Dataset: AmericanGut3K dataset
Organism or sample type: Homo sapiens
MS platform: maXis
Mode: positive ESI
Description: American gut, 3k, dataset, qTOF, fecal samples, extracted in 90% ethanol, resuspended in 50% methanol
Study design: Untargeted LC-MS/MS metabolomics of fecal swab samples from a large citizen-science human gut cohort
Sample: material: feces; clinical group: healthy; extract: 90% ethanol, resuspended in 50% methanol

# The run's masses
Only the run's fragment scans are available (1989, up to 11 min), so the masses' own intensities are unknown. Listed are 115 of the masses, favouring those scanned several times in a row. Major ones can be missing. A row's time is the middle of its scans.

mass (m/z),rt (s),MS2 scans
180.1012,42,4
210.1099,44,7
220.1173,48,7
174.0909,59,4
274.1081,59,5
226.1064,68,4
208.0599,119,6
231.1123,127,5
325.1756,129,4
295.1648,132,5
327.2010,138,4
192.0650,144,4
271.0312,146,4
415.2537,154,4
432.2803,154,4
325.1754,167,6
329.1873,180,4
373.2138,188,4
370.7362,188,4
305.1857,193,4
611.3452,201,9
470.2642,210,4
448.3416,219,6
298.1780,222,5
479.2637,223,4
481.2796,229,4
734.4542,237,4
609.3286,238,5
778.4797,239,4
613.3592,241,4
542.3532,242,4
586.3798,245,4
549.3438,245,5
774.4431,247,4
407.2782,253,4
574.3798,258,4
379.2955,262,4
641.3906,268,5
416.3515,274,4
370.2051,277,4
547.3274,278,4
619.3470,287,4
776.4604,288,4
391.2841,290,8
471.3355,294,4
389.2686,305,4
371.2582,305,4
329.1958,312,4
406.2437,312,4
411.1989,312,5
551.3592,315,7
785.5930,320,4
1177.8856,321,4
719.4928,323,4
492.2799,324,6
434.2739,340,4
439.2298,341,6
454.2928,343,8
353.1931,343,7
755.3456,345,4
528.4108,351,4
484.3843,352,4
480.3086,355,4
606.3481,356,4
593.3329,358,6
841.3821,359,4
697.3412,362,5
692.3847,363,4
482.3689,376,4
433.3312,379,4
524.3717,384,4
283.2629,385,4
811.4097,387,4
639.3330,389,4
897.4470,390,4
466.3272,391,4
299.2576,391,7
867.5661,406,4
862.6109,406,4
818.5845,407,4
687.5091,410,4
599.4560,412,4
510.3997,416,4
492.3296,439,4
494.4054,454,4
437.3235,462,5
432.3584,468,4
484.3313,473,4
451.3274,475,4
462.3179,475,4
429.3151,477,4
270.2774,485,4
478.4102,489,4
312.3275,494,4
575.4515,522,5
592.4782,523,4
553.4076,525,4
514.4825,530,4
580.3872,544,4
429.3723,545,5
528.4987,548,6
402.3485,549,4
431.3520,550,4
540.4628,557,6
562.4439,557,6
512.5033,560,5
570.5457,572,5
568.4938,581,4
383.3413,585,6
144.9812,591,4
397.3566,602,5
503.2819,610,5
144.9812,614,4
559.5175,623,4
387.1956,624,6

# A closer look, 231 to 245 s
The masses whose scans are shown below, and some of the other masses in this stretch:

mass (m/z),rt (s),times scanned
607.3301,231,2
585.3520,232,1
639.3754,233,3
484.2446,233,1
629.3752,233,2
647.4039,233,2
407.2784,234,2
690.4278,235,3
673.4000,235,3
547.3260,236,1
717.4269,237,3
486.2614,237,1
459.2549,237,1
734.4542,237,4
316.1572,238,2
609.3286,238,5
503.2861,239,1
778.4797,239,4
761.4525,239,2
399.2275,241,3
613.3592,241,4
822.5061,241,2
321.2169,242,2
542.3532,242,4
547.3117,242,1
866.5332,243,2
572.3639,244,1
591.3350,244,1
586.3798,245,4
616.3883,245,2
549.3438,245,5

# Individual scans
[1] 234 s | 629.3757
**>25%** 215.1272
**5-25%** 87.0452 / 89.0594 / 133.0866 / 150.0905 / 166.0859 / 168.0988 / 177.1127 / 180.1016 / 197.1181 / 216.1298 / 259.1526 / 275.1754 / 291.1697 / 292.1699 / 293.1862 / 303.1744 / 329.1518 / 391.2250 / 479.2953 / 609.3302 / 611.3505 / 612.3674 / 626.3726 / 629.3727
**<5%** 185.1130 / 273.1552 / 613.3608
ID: Likely formula C29H56O14 ([M+H]+, ion C29H57O14+). This scan alone may not settle the call.
Peak formulas, by exact mass: 89.0594 = C4H9O2+; 215.1272 = C11H19O4+; 259.1526 = C13H23O5+; 303.1744 = C22H23O+; 329.1518 = C23H21O2+; 629.3727 = C29H57O14+ precursor
Ranked candidates for C29H56O14 [M+H]+: C#CCOCCOCCOCCOCCOCCOCCOCCOCCOCCOCCOCCOCCOCCO 0.27; not listed 0.73

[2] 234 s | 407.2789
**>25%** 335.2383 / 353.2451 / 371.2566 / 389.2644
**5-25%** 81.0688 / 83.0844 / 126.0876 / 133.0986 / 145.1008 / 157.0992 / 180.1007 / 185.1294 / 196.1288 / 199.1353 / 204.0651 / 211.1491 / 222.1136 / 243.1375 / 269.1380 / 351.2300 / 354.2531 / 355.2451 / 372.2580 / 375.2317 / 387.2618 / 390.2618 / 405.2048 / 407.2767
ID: Likely formula C24H38O5 ([M+H]+, ion C24H39O5+).
Peak formulas, by exact mass: 81.0688 = C6H9+; 83.0844 = C6H11+; 145.1008 = C11H13+; 269.1380 = C14H21O5+; 353.2451 = C24H33O2+ (3 H2O lost); 354.2531 = C24H34O2+•; 355.2451 = C20H35O5+ (C4H4 lost); 371.2566 = C24H35O3+ (2 H2O lost); 407.2767 = C24H39O5+ precursor

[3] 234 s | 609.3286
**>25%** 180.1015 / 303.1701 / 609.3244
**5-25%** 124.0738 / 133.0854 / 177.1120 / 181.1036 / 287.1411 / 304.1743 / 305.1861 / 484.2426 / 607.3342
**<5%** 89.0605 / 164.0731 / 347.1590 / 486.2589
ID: Likely formula C33H44N4O7 ([M+H]+, ion C33H45N4O7+).
Peak formulas, by exact mass: 180.1015 = C10H14NO2+; 287.1411 = C21H19O+; 303.1701 = C17H23N2O3+; 305.1861 = C17H25N2O3+; 347.1590 = C18H23N2O5+; 484.2426 = C26H34N3O6+; 609.3244 = C33H45N4O7+ precursor

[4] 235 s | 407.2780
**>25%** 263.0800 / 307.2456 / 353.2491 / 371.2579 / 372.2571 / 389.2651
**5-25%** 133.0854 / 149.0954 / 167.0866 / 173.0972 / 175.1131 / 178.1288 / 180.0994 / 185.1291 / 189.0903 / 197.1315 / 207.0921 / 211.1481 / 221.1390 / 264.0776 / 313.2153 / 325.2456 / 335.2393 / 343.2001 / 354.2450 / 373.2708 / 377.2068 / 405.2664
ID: Ion formula C24H39O5+; adduct and structure open.

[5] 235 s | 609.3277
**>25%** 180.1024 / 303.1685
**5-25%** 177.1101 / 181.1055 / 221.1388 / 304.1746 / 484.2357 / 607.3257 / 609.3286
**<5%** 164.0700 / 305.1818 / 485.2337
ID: Likely formula C33H44N4O7 ([M+H]+, ion C33H45N4O7+).

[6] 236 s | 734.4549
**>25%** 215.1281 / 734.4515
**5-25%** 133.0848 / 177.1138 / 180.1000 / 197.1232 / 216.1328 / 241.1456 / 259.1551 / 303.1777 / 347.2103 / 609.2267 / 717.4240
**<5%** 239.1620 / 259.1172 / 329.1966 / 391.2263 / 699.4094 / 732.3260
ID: Likely formula C33H64O16 ([M+NH4]+, ion C33H68NO16+).
Peak formulas, by exact mass: 133.0848 = C6H13O3+; 215.1281 = C11H19O4+; 239.1620 = C14H23O3+; 259.1172 = C12H19O6+; 259.1551 = C16H21NO2+•; 303.1777 = C15H27O6+; 391.2263 = C26H31O3+; 699.4094 = C33H63O15+ (H2O + NH3 lost); 717.4240 = C33H65O16+ (NH3 lost); 734.4515 = C33H68NO16+ precursor
Ranked candidates for C33H64O16 [M+NH4]+: O=C(O)CCCCCCCC(=O)OCCOCCOCCOCCOCCOCCOCCOCCOCCOCCOCCOCCO (in silico) 0.19; not listed 0.81

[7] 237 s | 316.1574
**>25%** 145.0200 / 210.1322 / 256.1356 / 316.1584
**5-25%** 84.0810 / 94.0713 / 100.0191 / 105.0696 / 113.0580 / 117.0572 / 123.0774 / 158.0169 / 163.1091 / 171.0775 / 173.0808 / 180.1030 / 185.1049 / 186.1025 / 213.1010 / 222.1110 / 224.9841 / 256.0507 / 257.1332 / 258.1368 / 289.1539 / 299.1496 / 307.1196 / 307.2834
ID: Losses from the precursor: C2H4O2 to 256.1356. By mass alone: 105.0696 C8H9+, 84.0810 C5H10N+. Possible markers: 84.0810 (lysine or pipecolate immonium).

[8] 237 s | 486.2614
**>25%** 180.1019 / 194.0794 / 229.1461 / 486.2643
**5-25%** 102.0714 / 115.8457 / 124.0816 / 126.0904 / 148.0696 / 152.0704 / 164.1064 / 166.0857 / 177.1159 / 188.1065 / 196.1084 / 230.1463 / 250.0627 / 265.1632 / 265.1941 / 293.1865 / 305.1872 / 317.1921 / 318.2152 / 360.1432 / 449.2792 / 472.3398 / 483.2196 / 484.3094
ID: By mass alone: 152.0704 C8H10NO2+.

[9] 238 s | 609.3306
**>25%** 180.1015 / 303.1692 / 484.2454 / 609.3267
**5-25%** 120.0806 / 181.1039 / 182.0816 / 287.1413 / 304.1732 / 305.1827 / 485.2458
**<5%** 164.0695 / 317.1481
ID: Likely formula C33H44N4O7 ([M+H]+, ion C33H45N4O7+). Likely class: Tetrapyrroles and derivatives.
Peak formulas, by exact mass: 120.0806 = C8H10N+; 164.0695 = C9H10NO2+; 180.1015 = C10H14NO2+; 182.0816 = C9H12NO3+; 287.1413 = C21H19O+; 303.1692 = C17H23N2O3+; 317.1481 = C17H21N2O4+; 609.3267 = C33H45N4O7+ precursor

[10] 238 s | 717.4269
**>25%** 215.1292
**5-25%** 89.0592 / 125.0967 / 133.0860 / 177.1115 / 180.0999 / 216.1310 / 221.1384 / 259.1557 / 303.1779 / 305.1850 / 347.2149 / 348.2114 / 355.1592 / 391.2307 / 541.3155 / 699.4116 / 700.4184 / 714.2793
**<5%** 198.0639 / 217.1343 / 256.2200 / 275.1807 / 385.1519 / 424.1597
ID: Comes out with scan 6, and the two masses fit one molecule, C33H64O16, as [M+NH4]+ there and [M+H]+ here. That would make the ion C33H65O16+.

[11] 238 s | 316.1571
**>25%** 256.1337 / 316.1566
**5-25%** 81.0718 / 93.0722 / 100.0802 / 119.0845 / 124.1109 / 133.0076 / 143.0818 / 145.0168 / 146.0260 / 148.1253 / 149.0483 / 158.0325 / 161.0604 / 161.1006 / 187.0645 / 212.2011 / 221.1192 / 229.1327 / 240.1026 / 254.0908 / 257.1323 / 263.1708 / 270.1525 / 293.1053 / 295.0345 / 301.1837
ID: Losses from the precursor: C2H4O2 to 256.1337. By mass alone: 124.1109 C8H14N+, 119.0845 C9H11+.

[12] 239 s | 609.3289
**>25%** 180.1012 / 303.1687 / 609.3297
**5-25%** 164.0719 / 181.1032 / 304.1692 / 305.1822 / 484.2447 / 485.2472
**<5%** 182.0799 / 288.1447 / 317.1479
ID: Likely formula C33H44N4O7 ([M+H]+, ion C33H45N4O7+). Likely class: Tetrapyrroles and derivatives.
Peak formulas, by exact mass: 180.1012 = C10H14NO2+; 182.0799 = C9H12NO3+; 288.1447 = C13H22NO6+; 303.1687 = C17H23N2O3+; 317.1479 = C17H21N2O4+; 609.3297 = C33H45N4O7+ precursor

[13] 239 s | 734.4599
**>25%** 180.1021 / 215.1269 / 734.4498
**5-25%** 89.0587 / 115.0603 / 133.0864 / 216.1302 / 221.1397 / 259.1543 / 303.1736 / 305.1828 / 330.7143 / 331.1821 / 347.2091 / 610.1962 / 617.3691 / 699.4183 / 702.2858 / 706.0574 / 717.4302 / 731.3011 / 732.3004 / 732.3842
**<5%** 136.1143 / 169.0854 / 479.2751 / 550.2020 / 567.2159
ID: Losses from the precursor: NH3 to 717.4302. By mass alone: 133.0864 C6H13O3+, 89.0587 C4H9O2+. Tentative formulas, best first: C39H64N3O10+, score 0.16; C44H64NO8+, score 0.13.

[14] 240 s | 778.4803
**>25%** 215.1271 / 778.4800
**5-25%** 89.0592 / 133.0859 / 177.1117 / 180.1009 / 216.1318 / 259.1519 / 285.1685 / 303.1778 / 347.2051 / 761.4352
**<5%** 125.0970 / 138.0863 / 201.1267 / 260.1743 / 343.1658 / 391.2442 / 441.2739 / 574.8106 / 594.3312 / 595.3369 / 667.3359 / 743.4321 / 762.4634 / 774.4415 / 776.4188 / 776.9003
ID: Likely formula C35H68O17 ([M+NH4]+, ion C35H72NO17+). This scan alone may not settle the call.
Peak formulas, by exact mass: 89.0592 = C4H9O2+; 133.0859 = C6H13O3+; 177.1117 = C8H17O4+; 180.1009 = C10H14NO2+; 201.1267 = C14H17O+; 215.1271 = C11H19O4+; 259.1519 = C13H23O5+; 285.1685 = C15H25O5+; 303.1778 = C15H27O6+; 343.1658 = C24H23O2+; 347.2051 = C17H31O7+; 391.2442 = C23H35O5+; 594.3312 = C24H52NO15+; 778.4800 = C35H72NO17+ precursor
Ranked candidates for C35H68O17 [M+NH4]+: O=C(O)CCCCCCCC(=O)OCCOCCOCCOCCOCCOCCOCCOCCOCCOCCOCCOCCOCCO (in silico) 0.19; not listed 0.81

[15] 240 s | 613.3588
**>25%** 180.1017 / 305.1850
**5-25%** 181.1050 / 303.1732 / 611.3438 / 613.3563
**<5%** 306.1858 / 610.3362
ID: Ion formula probably C33H49N4O7+.
Peak formulas, by exact mass: 180.1017 = C10H14NO2+; 303.1732 = C22H23O+; 305.1850 = C17H25N2O3+; 613.3563 = C33H49N4O7+ precursor

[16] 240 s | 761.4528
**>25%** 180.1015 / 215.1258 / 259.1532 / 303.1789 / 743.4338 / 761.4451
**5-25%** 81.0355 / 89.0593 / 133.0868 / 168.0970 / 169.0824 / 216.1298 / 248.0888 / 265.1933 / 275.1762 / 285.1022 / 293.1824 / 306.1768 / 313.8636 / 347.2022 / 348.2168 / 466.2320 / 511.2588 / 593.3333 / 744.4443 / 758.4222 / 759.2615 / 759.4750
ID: Elutes with scan 14, and together they fit one molecule, C35H68O17, as [M+NH4]+ there and [M+H]+ here. So this ion is probably C35H69O17+.

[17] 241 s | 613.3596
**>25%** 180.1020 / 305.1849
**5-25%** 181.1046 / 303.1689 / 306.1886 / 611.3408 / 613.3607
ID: Likely formula C33H48N4O7 ([M+H]+, ion C33H49N4O7+). Likely class: Tetrapyrroles and derivatives.
Peak formulas, by exact mass: 180.1020 = C10H14NO2+; 303.1689 = C17H23N2O3+; 305.1849 = C17H25N2O3+; 613.3607 = C33H49N4O7+ precursor

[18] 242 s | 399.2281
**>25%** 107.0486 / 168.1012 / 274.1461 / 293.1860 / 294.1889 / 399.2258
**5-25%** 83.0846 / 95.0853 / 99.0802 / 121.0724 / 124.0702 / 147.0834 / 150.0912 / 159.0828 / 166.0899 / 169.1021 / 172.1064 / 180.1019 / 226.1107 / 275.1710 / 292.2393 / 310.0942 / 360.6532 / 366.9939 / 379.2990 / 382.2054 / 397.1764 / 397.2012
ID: Likely formula C23H30N2O4 ([M+H]+, ion C23H31N2O4+).
Peak formulas, by exact mass: 83.0846 = C6H11+; 95.0853 = C7H11+; 99.0802 = C6H11O+; 107.0486 = C7H7O+; 150.0912 = C9H12NO+; 168.1012 = C9H14NO2+; 180.1019 = C10H14NO2+; 293.1860 = C16H25N2O3+; 399.2258 = C23H31N2O4+ precursor

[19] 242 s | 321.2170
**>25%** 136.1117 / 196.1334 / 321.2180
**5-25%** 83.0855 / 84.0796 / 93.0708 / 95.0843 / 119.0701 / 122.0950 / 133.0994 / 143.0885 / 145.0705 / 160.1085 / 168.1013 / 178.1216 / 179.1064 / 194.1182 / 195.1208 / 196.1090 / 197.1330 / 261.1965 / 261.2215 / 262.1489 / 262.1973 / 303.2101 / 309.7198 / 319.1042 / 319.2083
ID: Likely formula C18H28N2O3 ([M+H]+, ion C18H29N2O3+).
Peak formulas, by exact mass: 83.0855 = C6H11+; 84.0796 = C5H10N+; 95.0843 = C7H11+; 119.0701 = C5H11O3+; 122.0950 = C8H12N+; 136.1117 = C9H14N+; 168.1013 = C9H14NO2+; 178.1216 = C11H16NO+; 179.1064 = C11H15O2+; 196.1334 = C11H18NO2+; 197.1330 = C15H17+; 261.1965 = C16H25N2O+ (C2H4O2 lost); 321.2180 = C18H29N2O3+ precursor

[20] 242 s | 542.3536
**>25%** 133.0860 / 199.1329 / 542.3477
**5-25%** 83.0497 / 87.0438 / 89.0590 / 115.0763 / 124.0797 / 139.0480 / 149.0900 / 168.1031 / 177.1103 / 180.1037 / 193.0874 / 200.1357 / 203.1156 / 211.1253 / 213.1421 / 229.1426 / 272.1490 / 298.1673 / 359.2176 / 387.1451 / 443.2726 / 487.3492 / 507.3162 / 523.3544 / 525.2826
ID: Ion formula probably C25H52NO11+. This scan alone may not settle the call.
Peak formulas, by exact mass: 83.0497 = C5H7O+; 87.0438 = C4H7O2+; 89.0590 = C4H9O2+; 133.0860 = C6H13O3+; 199.1329 = C11H19O3+; 229.1426 = C12H21O4+; 272.1490 = C13H22NO5+; 507.3162 = C25H47O10+ (H2O + NH3 lost); 542.3477 = C25H52NO11+ precursor

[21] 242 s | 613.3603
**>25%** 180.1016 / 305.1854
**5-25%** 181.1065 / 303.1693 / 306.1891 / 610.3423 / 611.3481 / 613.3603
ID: Ion formula probably C33H49N4O7+.
Peak formulas, by exact mass: 180.1016 = C10H14NO2+; 303.1693 = C17H23N2O3+; 305.1854 = C17H25N2O3+; 613.3603 = C33H49N4O7+ precursor

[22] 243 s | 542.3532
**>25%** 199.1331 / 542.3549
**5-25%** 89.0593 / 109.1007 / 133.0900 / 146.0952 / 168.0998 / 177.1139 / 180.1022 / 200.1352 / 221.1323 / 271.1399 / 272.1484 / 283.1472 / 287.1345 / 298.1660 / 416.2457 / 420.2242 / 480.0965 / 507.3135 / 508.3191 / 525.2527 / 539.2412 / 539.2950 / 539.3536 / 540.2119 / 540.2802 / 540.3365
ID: Ion formula probably C25H52NO11+. This scan alone may not settle the call.
Peak formulas, by exact mass: 89.0593 = C4H9O2+; 109.1007 = C8H13+; 180.1022 = C10H14NO2+; 199.1331 = C11H19O3+; 221.1323 = C17H17+; 272.1484 = C13H22NO5+; 283.1472 = C22H19+; 416.2457 = C17H38NO10+; 507.3135 = C25H47O10+ (H2O + NH3 lost); 542.3549 = C25H52NO11+ precursor

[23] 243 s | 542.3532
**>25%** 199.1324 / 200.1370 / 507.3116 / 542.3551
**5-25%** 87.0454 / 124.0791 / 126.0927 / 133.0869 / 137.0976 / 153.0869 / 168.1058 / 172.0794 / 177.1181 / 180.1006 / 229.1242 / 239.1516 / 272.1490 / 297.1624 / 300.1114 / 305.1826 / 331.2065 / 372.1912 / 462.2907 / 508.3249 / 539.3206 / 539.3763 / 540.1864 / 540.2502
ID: Ion formula probably C25H52NO11+. This scan alone may not settle the call.
Peak formulas, by exact mass: 180.1006 = C10H14NO2+; 199.1324 = C11H19O3+; 272.1490 = C13H22NO5+; 297.1624 = C23H21+; 507.3116 = C25H47O10+ (H2O + NH3 lost); 542.3551 = C25H52NO11+ precursor

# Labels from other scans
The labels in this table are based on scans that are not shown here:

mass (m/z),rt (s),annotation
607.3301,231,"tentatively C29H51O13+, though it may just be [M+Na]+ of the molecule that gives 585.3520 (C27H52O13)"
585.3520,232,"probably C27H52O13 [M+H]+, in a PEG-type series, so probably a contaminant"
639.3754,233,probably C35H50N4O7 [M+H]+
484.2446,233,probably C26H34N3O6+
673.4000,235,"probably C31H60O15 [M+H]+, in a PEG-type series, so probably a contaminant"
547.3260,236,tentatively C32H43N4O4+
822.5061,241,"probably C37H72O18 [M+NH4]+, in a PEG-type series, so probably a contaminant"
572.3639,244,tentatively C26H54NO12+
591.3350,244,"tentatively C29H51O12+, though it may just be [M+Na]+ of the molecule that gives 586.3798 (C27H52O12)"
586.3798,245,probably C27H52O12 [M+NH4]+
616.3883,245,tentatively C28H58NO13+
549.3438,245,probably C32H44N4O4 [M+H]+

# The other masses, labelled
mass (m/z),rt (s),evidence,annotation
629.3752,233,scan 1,"probably C29H56O14 [M+H]+, in a PEG-type series, so probably a contaminant"
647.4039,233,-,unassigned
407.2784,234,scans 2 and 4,probably C24H38O5 [M+H]+
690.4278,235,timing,"probably [M+NH4]+ of the molecule that gives 673.4000 (C31H60O15), in a PEG-type series, so probably a contaminant"
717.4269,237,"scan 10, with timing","probably [M+H]+ of the molecule that gives 734.4542 (C33H64O16), in a PEG-type series, so probably a contaminant"
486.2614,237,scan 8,unassigned
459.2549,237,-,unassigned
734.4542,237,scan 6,"probably C33H64O16 [M+NH4]+, in a PEG-type series, so probably a contaminant"
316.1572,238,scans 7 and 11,unassigned
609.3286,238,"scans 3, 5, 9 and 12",probably C33H44N4O7 [M+H]+
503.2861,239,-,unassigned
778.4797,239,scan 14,"probably C35H68O17 [M+NH4]+, in a PEG-type series, so probably a contaminant"
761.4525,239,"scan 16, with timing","probably [M+H]+ of the molecule that gives 778.4797 (C35H68O17), in a PEG-type series, so probably a contaminant"
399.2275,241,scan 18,probably C23H30N2O4 [M+H]+
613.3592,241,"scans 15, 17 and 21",probably C33H48N4O7 [M+H]+
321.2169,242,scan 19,probably C18H28N2O3 [M+H]+
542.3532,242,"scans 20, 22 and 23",tentatively C25H52NO11+
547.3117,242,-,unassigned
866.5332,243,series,"likely an ethoxylated polymer, in a series 44.026 Da apart in neutral mass"

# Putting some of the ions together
- At 235 s, 2 masses probably come from one molecule, C31H60O15, in a PEG-type series, so probably a contaminant: 673.4000 [M+H]+ and 690.4278 [M+NH4]+.
- At 237 s, 2 masses probably come from one molecule, C33H64O16, in a PEG-type series, so probably a contaminant: 734.4542 [M+NH4]+ and 717.4269 [M+H]+.
- At 239 s, 2 masses probably come from one molecule, C35H68O17, in a PEG-type series, so probably a contaminant: 778.4797 [M+NH4]+ and 761.4525 [M+H]+.